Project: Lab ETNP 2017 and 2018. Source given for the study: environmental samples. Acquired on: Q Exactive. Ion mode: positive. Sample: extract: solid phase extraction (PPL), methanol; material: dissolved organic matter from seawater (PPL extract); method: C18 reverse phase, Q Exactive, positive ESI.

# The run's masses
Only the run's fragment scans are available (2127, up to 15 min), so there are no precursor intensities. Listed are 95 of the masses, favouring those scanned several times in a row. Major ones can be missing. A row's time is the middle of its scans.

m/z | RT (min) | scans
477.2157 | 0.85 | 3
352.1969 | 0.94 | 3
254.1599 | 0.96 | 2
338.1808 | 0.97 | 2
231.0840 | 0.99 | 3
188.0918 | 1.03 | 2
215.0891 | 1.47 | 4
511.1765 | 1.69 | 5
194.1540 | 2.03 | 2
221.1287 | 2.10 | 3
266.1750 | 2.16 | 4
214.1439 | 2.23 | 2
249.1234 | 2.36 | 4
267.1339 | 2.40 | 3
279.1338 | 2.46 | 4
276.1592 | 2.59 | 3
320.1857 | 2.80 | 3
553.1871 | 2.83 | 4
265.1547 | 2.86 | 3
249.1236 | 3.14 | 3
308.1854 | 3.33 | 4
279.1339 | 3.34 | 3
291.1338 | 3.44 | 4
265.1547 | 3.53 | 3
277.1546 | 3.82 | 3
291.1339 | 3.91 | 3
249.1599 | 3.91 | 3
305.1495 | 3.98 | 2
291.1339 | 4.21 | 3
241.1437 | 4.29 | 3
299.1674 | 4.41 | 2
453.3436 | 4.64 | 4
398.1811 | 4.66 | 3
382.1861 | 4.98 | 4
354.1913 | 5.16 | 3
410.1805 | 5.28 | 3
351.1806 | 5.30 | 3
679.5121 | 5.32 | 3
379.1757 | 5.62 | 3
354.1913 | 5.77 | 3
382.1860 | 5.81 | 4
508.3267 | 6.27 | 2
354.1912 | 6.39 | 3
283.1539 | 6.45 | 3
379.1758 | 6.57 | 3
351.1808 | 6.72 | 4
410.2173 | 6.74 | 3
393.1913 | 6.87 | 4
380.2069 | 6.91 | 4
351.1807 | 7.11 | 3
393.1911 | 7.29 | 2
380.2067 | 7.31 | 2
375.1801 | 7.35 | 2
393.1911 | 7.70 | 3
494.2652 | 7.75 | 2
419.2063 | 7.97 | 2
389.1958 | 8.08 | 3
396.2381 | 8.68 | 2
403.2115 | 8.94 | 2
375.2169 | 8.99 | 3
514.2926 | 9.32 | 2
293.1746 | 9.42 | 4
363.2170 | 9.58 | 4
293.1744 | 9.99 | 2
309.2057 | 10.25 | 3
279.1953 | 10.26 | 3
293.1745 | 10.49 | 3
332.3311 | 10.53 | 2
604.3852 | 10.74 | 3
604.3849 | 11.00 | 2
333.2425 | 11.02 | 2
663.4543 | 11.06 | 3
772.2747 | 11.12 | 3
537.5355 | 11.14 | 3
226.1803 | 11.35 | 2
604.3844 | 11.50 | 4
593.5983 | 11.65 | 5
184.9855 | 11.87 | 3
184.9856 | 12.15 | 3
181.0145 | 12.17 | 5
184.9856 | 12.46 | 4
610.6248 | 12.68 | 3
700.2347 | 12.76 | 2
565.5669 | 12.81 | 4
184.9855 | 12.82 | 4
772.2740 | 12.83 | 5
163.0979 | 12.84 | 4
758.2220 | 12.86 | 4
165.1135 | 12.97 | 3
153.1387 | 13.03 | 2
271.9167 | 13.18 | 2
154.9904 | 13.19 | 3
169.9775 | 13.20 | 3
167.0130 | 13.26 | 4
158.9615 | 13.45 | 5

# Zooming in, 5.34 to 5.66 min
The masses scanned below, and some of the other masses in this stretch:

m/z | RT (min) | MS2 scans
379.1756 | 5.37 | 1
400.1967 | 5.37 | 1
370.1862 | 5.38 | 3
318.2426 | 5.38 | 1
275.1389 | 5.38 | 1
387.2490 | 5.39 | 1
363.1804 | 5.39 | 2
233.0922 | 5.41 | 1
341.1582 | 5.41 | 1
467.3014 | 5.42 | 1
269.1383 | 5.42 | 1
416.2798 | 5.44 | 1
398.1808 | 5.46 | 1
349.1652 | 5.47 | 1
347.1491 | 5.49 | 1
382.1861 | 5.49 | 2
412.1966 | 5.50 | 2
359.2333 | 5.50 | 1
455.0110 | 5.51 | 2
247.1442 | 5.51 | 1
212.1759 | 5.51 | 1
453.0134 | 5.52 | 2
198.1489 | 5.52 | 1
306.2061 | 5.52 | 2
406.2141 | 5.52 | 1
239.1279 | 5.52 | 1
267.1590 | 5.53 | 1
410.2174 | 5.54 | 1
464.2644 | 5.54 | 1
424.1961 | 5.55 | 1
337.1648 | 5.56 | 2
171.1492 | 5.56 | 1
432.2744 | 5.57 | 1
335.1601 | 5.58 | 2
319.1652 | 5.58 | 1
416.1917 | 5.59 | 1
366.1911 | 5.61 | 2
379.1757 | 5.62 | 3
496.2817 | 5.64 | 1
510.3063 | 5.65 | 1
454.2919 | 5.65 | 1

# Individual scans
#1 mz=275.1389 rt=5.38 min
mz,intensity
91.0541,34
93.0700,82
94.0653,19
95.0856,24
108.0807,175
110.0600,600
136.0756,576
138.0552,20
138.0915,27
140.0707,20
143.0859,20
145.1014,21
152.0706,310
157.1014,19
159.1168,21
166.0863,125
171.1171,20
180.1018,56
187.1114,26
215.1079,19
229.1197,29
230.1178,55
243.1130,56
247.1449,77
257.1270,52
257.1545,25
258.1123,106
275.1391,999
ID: The ion is C15H19N2O3+. Estimated probability 0.94.
Peak assignments: 275.1391 = precursor; 258.1123 = C15H16NO3+ (loss of NH3); 247.1449 = C14H19N2O2+ (loss of CO); 243.1130 = C14H15N2O2+ (loss of CH4O); 230.1178 = C14H16NO2+ (loss of CH3NO); 187.1114 = C13H15O+ (loss of C2H4N2O2); 180.1018 = C10H14NO2+ (loss of C5H5NO); 166.0863 = C9H12NO2+; 152.0706 = C8H10NO2+; 138.0915 = C8H12NO+; 136.0756 = C8H10NO+; 110.0600 = C6H8NO+; 108.0807 = C7H10N+; 95.0856 = C7H11+; 93.0700 = C7H9+; 91.0541 = C7H7+

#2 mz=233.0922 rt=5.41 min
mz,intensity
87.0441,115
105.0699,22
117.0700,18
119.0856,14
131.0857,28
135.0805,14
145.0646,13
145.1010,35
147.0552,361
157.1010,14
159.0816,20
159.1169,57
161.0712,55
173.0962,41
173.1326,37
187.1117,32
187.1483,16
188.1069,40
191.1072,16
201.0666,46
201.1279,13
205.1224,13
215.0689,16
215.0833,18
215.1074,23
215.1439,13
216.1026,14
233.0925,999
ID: Ion C12H13N2O3+, likely [M+H]+ of C12H12N2O3; structure open. Estimated probability 0.93.
Peak assignments: 233.0925 = precursor; 201.0666 = C11H9N2O2+ (loss of CH4O); 161.0712 = C9H9N2O+ (loss of C3H4O2); 147.0552 = C8H7N2O+ (loss of C4H6O2); 131.0857 = C10H11+; 117.0700 = C9H9+; 105.0699 = C8H9+; 87.0441 = C4H7O2+
Chance of each structure for C12H12N2O3 [M+H]+: methyl 3-(4-oxoquinazolin-3-yl)propanoate, COC(=O)CCn1cnc2ccccc2c1=O: 23%; other: 77%

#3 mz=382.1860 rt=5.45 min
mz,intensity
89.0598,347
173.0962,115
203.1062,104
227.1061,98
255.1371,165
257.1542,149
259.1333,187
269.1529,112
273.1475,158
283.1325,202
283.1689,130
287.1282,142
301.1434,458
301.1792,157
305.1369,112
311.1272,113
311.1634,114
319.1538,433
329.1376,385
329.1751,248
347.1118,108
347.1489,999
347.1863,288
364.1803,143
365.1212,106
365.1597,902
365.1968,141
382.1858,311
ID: Ion C19H28NO7+, likely [M+NH4]+ of C19H24O7; structure open. Estimated probability 0.95.
Peak assignments: 382.1858 = precursor; 365.1597 = C19H25O7+ (loss of NH3); 347.1489 = C19H23O6+ (loss of H2O + NH3); 329.1376 = C19H21O5+ (loss of 2 H2O + NH3); 319.1538 = C18H23O5+ (loss of CH5NO2); 311.1272 = C19H19O4+; 301.1434 = C18H21O4+; 287.1282 = C17H19O4+; 283.1325 = C18H19O3+; 273.1475 = C17H21O3+; 269.1529 = C18H21O2+; 259.1333 = C16H19O3+; 257.1542 = C17H21O2+; 255.1371 = C17H19O2+; 203.1062 = C13H15O2+; 173.0962 = C12H13O+; 89.0598 = C4H9O2+

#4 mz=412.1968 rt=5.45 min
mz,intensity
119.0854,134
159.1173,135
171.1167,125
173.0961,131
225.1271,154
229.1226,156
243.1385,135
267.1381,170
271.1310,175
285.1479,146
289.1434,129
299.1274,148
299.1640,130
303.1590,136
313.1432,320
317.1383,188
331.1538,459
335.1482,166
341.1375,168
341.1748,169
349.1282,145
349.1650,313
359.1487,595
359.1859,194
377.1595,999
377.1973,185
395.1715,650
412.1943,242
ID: Ion C20H30NO8+, likely [M+NH4]+ of C20H26O8; structure open. Estimated probability 0.97.
Peak assignments: 412.1943 = precursor; 377.1595 = C20H25O7+ (loss of H2O + NH3); 359.1487 = C20H23O6+ (loss of 2 H2O + NH3); 349.1650 = C19H25O6+ (loss of CH5NO2); 349.1282 = C18H21O7+; 341.1375 = C20H21O5+; 335.1482 = C18H23O6+ (loss of C2H7NO2); 331.1538 = C19H23O5+; 317.1383 = C18H21O5+; 313.1432 = C19H21O4+; 303.1590 = C18H23O4+; 299.1640 = C19H23O3+; 299.1274 = C18H19O4+; 289.1434 = C17H21O4+; 285.1479 = C18H21O3+; 267.1381 = C18H19O2+; 243.1385 = C16H19O2+; 229.1226 = C15H17O2+; 225.1271 = C16H17O+; 173.0961 = C12H13O+; 171.1167 = C13H15+; 159.1173 = C12H15+; 119.0854 = C9H11+

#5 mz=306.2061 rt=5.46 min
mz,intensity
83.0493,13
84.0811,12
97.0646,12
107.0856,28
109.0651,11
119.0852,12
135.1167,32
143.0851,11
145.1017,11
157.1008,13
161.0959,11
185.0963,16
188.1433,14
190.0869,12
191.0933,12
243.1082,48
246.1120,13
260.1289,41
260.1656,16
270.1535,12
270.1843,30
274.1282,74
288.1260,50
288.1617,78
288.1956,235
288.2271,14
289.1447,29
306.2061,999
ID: The ion is C18H28NO3+. Estimated probability 0.95.
Peak assignments: 306.2061 = precursor; 288.1956 = C18H26NO2+ (loss of H2O); 270.1843 = C18H24NO+ (loss of 2 H2O); 190.0869 = C11H12NO2+; 188.1433 = C13H18N+; 161.0959 = C11H13O+; 157.1008 = C12H13+; 143.0851 = C11H11+; 135.1167 = C10H15+; 119.0852 = C9H11+; 109.0651 = C7H9O+; 107.0856 = C8H11+; 97.0646 = C6H9O+; 84.0811 = C5H10N+; 83.0493 = C5H7O+
Chance of each structure for C18H27NO3 [M+H]+: COc1cc2c(cc1O)CCN1CC(CC(C)C)C(O)CC21: 14%; other: 86%

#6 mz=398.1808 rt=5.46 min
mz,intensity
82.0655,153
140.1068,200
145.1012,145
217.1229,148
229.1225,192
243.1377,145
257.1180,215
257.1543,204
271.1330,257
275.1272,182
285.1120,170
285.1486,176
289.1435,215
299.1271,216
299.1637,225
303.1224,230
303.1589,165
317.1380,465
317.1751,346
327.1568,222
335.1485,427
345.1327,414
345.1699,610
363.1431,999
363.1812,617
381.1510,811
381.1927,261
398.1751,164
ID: The ion is C19H28NO8+. Estimated probability 1.00.
Peak assignments: 363.1431 = C19H23O7+ (loss of H2O + NH3); 345.1327 = C19H21O6+ (loss of 2 H2O + NH3); 335.1485 = C18H23O6+ (loss of CH5NO2); 317.1380 = C18H21O5+; 303.1589 = C18H23O4+ (loss of CH5NO4); 303.1224 = C17H19O5+; 299.1271 = C18H19O4+; 289.1435 = C17H21O4+; 285.1486 = C18H21O3+; 285.1120 = C17H17O4+; 275.1272 = C16H19O4+; 271.1330 = C17H19O3+; 257.1543 = C17H21O2+; 257.1180 = C16H17O3+; 243.1377 = C16H19O2+; 229.1225 = C15H17O2+; 217.1229 = C14H17O2+

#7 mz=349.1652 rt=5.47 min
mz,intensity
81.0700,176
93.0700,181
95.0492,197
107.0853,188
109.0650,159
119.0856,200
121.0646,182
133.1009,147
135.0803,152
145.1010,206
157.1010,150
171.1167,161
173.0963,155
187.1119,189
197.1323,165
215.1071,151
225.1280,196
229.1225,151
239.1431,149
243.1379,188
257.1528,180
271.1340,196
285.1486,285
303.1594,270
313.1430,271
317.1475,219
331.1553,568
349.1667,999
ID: Precursor loses H2O to 331.1553, 2 H2O to 313.1430, CH2O2 to 303.1594, CH2O2 + H2O to 285.1486. Small ions: 171.1167 C13H15+, 157.1010 C12H13+, 121.0646 C8H9O+, 119.0856 C9H11+, 109.0650 C7H9O+, 107.0853 C8H11+, 95.0492 C6H7O+, 93.0700 C7H9+, 81.0700 C6H9+.

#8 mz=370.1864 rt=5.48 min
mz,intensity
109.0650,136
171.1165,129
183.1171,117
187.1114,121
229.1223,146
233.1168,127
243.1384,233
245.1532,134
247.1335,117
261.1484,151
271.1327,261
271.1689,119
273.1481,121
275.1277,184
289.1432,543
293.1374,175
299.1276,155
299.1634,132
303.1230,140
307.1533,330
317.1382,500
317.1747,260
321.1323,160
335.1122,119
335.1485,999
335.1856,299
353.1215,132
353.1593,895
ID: Ion C18H28NO7+, likely [M+NH4]+ of C18H24O7; structure open. Estimated probability 0.97.
Peak assignments: 353.1593 = C18H25O7+ (loss of NH3); 335.1485 = C18H23O6+ (loss of H2O + NH3); 321.1323 = C17H21O6+; 317.1382 = C18H21O5+ (loss of 2 H2O + NH3); 307.1533 = C17H23O5+ (loss of CH5NO2); 303.1230 = C17H19O5+; 299.1276 = C18H19O4+; 293.1374 = C16H21O5+ (loss of C2H7NO2); 289.1432 = C17H21O4+; 275.1277 = C16H19O4+; 273.1481 = C17H21O3+; 271.1327 = C17H19O3+; 261.1484 = C16H21O3+; 247.1335 = C15H19O3+; 245.1532 = C16H21O2+; 243.1384 = C16H19O2+; 233.1168 = C14H17O3+; 229.1223 = C15H17O2+; 187.1114 = C13H15O+; 183.1171 = C14H15+; 171.1165 = C13H15+; 109.0650 = C7H9O+

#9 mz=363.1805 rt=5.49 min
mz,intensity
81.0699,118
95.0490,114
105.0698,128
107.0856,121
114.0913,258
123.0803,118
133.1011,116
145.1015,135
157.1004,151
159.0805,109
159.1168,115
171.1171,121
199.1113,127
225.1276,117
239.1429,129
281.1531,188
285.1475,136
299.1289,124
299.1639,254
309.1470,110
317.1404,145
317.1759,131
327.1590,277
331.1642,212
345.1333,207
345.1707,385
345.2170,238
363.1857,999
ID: Precursor loses H2O to 345.1707, 2 H2O to 327.1590, CH2O2 to 317.1759, CH2O2 + H2O to 299.1639. Small ions: 171.1171 C13H15+, 159.1168 C12H15+, 123.0803 C8H11O+, 114.0913 C6H12NO+, 107.0856 C8H11+, 105.0698 C8H9+, 95.0490 C6H7O+, 81.0699 C6H9+.

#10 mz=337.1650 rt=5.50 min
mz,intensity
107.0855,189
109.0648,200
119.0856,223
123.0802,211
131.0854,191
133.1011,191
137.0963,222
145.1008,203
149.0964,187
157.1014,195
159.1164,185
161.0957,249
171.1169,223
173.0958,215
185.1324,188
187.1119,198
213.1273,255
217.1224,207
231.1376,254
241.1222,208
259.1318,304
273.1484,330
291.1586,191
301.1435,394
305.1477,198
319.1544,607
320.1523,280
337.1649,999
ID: Ion C18H25O6+, likely [M+H]+ of C18H24O6; structure open. Estimated probability 0.92.
Peak assignments: 337.1649 = precursor; 319.1544 = C18H23O5+ (loss of H2O); 301.1435 = C18H21O4+ (loss of 2 H2O); 291.1586 = C17H23O4+ (loss of CH2O2); 273.1484 = C17H21O3+ (loss of CH2O2 + H2O); 241.1222 = C16H17O2+; 231.1376 = C15H19O2+; 217.1224 = C14H17O2+; 213.1273 = C15H17O+; 187.1119 = C13H15O+; 185.1324 = C14H17+; 173.0958 = C12H13O+; 171.1169 = C13H15+; 161.0957 = C11H13O+; 159.1164 = C12H15+; 157.1014 = C12H13+; 149.0964 = C10H13O+; 137.0963 = C9H13O+; 131.0854 = C10H11+; 123.0802 = C8H11O+; 119.0856 = C9H11+; 109.0648 = C7H9O+; 107.0855 = C8H11+

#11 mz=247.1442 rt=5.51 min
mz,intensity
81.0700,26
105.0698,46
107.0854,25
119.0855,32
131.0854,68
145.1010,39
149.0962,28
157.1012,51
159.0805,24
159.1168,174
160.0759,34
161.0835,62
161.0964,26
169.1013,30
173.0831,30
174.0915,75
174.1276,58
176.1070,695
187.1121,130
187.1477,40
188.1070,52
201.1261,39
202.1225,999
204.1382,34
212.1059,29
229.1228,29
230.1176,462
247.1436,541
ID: The ion is C14H19N2O2+. Estimated probability 0.99.
Peak assignments: 247.1436 = precursor; 230.1176 = C14H16NO2+ (loss of NH3); 202.1225 = C13H16NO+ (loss of CH3NO); 188.1070 = C12H14NO+ (loss of C2H5NO); 187.1121 = C13H15O+ (loss of CH4N2O); 176.1070 = C11H14NO+ (loss of C3H5NO); 174.1276 = C12H16N+ (loss of C2H3NO2); 174.0915 = C11H12NO+ (loss of C3H7NO); 159.1168 = C12H15+ (loss of C2H4N2O2); 157.1012 = C12H13+ (loss of C2H6N2O2); 131.0854 = C10H11+; 105.0698 = C8H9+

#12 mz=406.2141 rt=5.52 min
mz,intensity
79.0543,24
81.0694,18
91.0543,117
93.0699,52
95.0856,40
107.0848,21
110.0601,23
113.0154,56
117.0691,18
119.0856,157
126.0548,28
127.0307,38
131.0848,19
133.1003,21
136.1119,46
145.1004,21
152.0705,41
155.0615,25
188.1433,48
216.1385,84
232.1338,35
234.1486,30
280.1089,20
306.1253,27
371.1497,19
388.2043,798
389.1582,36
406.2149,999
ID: Ion C23H33ClNO3+, likely [M+H]+ of C23H32ClNO3; structure open. Estimated probability 0.91.
Peak assignments: 406.2149 = precursor; 388.2043 = C23H31ClNO2+ (loss of H2O); 232.1338 = C14H18NO2+; 216.1385 = C14H18NO+; 188.1433 = C13H18N+; 152.0705 = C8H10NO2+; 136.1119 = C9H14N+; 127.0307 = C7H8Cl+; 119.0856 = C9H11+; 113.0154 = C6H6Cl+; 95.0856 = C7H11+; 93.0699 = C7H9+; 91.0543 = C7H7+
Chance of each structure for C23H32ClNO3 [M+H]+: halichlorine, CC1C=CC(O)C=C(Cl)CCOC(=O)C2=CCC3CCCC4(CCCC14)N3C2: 19%; other: 81%

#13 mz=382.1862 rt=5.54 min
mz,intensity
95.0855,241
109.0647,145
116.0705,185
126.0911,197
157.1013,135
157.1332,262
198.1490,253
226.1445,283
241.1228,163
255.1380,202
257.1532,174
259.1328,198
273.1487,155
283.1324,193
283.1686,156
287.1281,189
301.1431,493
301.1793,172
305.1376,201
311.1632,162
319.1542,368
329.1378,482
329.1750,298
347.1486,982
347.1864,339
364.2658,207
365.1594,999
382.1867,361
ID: The ion is C19H28NO7+. Estimated probability 1.00.
Peak assignments: 382.1867 = precursor; 365.1594 = C19H25O7+ (loss of NH3); 347.1486 = C19H23O6+ (loss of H2O + NH3); 329.1378 = C19H21O5+ (loss of 2 H2O + NH3); 319.1542 = C18H23O5+ (loss of CH5NO2); 305.1376 = C17H21O5+ (loss of C2H7NO2); 301.1431 = C18H21O4+; 287.1281 = C17H19O4+; 283.1324 = C18H19O3+; 273.1487 = C17H21O3+; 259.1328 = C16H19O3+; 257.1532 = C17H21O2+; 255.1380 = C17H19O2+; 241.1228 = C16H17O2+; 226.1445 = C12H20NO3+; 198.1490 = C11H20NO2+; 157.1013 = C12H13+; 109.0647 = C7H9O+; 95.0855 = C7H11+

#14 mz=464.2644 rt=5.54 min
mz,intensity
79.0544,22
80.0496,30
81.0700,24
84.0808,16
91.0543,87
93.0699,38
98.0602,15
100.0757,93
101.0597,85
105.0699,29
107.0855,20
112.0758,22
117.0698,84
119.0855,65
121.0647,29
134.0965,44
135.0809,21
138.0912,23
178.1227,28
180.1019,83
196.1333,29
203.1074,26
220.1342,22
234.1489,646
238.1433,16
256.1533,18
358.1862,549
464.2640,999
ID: The ion is C25H38NO7+. Estimated probability 0.93.
Peak assignments: 464.2640 = precursor; 358.1862 = C17H28NO7+; 234.1489 = C14H20NO2+; 203.1074 = C13H15O2+; 196.1333 = C11H18NO2+; 180.1019 = C10H14NO2+; 178.1227 = C11H16NO+; 134.0965 = C9H12N+; 121.0647 = C8H9O+; 119.0855 = C9H11+; 117.0698 = C9H9+; 105.0699 = C8H9+; 101.0597 = C5H9O2+; 100.0757 = C5H10NO+; 93.0699 = C7H9+; 91.0543 = C7H7+; 80.0496 = C5H6N+

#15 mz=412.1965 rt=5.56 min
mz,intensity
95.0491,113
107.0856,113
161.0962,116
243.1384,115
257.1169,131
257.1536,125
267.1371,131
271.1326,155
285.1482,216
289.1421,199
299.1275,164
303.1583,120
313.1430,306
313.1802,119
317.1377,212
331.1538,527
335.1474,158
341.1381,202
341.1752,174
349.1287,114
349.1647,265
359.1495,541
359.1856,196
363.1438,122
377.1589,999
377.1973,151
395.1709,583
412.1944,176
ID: Ion C20H30NO8+, likely [M+NH4]+ of C20H26O8; structure open. Estimated probability 0.97.
Peak assignments: 412.1944 = precursor; 395.1709 = C20H27O8+ (loss of NH3); 377.1589 = C20H25O7+ (loss of H2O + NH3); 363.1438 = C19H23O7+; 359.1495 = C20H23O6+ (loss of 2 H2O + NH3); 349.1647 = C19H25O6+ (loss of CH5NO2); 349.1287 = C18H21O7+; 341.1381 = C20H21O5+; 331.1538 = C19H23O5+; 317.1377 = C18H21O5+; 313.1430 = C19H21O4+; 303.1583 = C18H23O4+; 299.1275 = C18H19O4+; 285.1482 = C18H21O3+; 271.1326 = C17H19O3+; 267.1371 = C18H19O2+; 257.1536 = C17H21O2+; 243.1384 = C16H19O2+; 161.0962 = C11H13O+; 107.0856 = C8H11+; 95.0491 = C6H7O+

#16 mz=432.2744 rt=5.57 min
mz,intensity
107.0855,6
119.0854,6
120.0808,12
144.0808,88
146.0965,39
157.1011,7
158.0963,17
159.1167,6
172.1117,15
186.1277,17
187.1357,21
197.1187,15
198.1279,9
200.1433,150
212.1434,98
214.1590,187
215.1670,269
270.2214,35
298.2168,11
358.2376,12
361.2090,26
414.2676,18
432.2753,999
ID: Best formula C25H37NO5 as [M+H]+; not identified further.
Peak assignments: 432.2753 = precursor; 358.2376 = C22H32NO3+ (loss of C3H6O2); 270.2214 = C19H28N+; 215.1670 = C15H21N+•; 214.1590 = C15H20N+; 212.1434 = C15H18N+; 200.1433 = C14H18N+; 186.1277 = C13H16N+; 172.1117 = C12H14N+; 158.0963 = C11H12N+; 146.0965 = C10H12N+; 144.0808 = C10H10N+; 120.0808 = C8H10N+

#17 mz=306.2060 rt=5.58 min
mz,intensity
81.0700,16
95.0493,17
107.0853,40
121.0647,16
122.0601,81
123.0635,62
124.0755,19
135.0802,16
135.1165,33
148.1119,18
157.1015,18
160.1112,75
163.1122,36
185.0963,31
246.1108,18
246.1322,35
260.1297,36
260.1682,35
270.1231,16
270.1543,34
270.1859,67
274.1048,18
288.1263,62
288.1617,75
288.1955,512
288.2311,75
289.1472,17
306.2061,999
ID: Ion C18H28NO3+, likely [M+H]+ of C18H27NO3; structure open. Estimated probability 0.82.
Peak assignments: 306.2061 = precursor; 288.1955 = C18H26NO2+ (loss of H2O); 270.1859 = C18H24NO+ (loss of 2 H2O); 163.1122 = C11H15O+; 160.1112 = C11H14N+; 135.1165 = C10H15+; 122.0601 = C7H8NO+; 107.0853 = C8H11+

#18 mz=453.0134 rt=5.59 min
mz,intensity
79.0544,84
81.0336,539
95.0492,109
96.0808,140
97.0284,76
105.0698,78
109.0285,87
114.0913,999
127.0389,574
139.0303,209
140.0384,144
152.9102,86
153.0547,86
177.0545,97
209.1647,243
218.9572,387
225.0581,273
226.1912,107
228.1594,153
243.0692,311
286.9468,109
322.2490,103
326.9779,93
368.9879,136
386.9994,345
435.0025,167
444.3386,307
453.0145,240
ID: Precursor loses H2O to 435.0025. Small ions: 153.0547 C8H9O3+, 127.0389 C6H7O3+, 114.0913 C6H12NO+, 109.0285 C6H5O2+, 105.0698 C8H9+, 97.0284 C5H5O2+, 96.0808 C6H10N+, 95.0492 C6H7O+, 81.0336 C5H5O+, 79.0544 C6H7+.

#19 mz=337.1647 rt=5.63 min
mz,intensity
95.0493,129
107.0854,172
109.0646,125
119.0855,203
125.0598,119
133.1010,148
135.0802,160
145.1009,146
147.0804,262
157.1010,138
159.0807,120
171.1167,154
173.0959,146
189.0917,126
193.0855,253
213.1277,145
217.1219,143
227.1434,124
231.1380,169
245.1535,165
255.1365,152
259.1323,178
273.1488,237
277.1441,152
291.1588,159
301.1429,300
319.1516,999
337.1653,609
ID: Ion C18H25O6+, likely [M+H]+ of C18H24O6; structure open. Estimated probability 0.90.
Peak assignments: 337.1653 = precursor; 301.1429 = C18H21O4+ (loss of 2 H2O); 291.1588 = C17H23O4+ (loss of CH2O2); 277.1441 = C16H21O4+ (loss of C2H4O2); 273.1488 = C17H21O3+ (loss of CH2O2 + H2O); 259.1323 = C16H19O3+ (loss of C2H6O3); 245.1535 = C16H21O2+ (loss of C2H4O4); 231.1380 = C15H19O2+; 227.1434 = C16H19O+; 217.1219 = C14H17O2+; 213.1277 = C15H17O+; 193.0855 = C11H13O3+; 189.0917 = C12H13O2+; 173.0959 = C12H13O+; 171.1167 = C13H15+; 159.0807 = C11H11O+; 157.1010 = C12H13+; 147.0804 = C10H11O+; 125.0598 = C7H9O2+; 119.0855 = C9H11+; 109.0646 = C7H9O+; 107.0854 = C8H11+; 95.0493 = C6H7O+

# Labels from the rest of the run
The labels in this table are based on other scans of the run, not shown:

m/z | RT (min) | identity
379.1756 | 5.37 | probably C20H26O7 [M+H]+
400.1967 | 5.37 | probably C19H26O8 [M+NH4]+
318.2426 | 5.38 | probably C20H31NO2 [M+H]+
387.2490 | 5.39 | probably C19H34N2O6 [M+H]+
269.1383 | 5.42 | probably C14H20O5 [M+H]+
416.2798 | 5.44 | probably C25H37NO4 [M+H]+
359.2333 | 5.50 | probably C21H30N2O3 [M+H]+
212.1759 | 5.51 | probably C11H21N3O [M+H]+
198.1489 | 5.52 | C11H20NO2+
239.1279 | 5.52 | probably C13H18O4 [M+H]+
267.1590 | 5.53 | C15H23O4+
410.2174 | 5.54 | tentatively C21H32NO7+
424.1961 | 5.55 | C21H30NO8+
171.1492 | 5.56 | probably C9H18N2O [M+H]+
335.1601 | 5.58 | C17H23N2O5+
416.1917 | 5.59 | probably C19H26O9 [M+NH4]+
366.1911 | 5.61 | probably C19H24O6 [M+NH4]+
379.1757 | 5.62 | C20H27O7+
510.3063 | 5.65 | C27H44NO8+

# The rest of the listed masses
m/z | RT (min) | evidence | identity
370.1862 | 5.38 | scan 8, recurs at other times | probably C18H24O7 [M+NH4]+ (perhaps background, or a peak's tail)
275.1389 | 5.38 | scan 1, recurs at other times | C15H19N2O3+ (perhaps background, or a peak's tail)
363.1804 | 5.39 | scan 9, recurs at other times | not assigned (perhaps background, or a peak's tail)
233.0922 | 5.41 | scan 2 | probably C12H12N2O3 [M+H]+
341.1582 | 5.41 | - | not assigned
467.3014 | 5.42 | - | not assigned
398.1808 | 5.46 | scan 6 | C19H28NO8+
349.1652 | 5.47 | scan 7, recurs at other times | not assigned (perhaps background, or a peak's tail)
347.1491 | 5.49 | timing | probably [M+H-H2O]+ of the molecule that gives 382.1861 (C19H24O7)
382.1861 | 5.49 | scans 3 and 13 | probably C19H24O7 [M+NH4]+
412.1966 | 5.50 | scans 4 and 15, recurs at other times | probably C20H26O8 [M+NH4]+ (perhaps background, or a peak's tail)
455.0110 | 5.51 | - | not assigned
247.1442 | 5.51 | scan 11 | C14H19N2O2+
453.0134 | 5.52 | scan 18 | not assigned
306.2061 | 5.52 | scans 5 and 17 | probably C18H27NO3 [M+H]+
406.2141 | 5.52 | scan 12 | probably C23H32ClNO3 [M+H]+
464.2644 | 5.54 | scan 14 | C25H38NO7+
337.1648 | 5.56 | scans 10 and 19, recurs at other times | probably C18H24O6 [M+H]+ (perhaps background, or a peak's tail)
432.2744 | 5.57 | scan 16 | probably C25H37NO5 [M+H]+
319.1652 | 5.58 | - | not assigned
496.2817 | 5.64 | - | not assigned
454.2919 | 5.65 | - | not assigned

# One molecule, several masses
- At 5.49 min, 2 masses probably come from one molecule, C19H24O7: 382.1861 [M+NH4]+ and 347.1491 [M+H-H2O]+.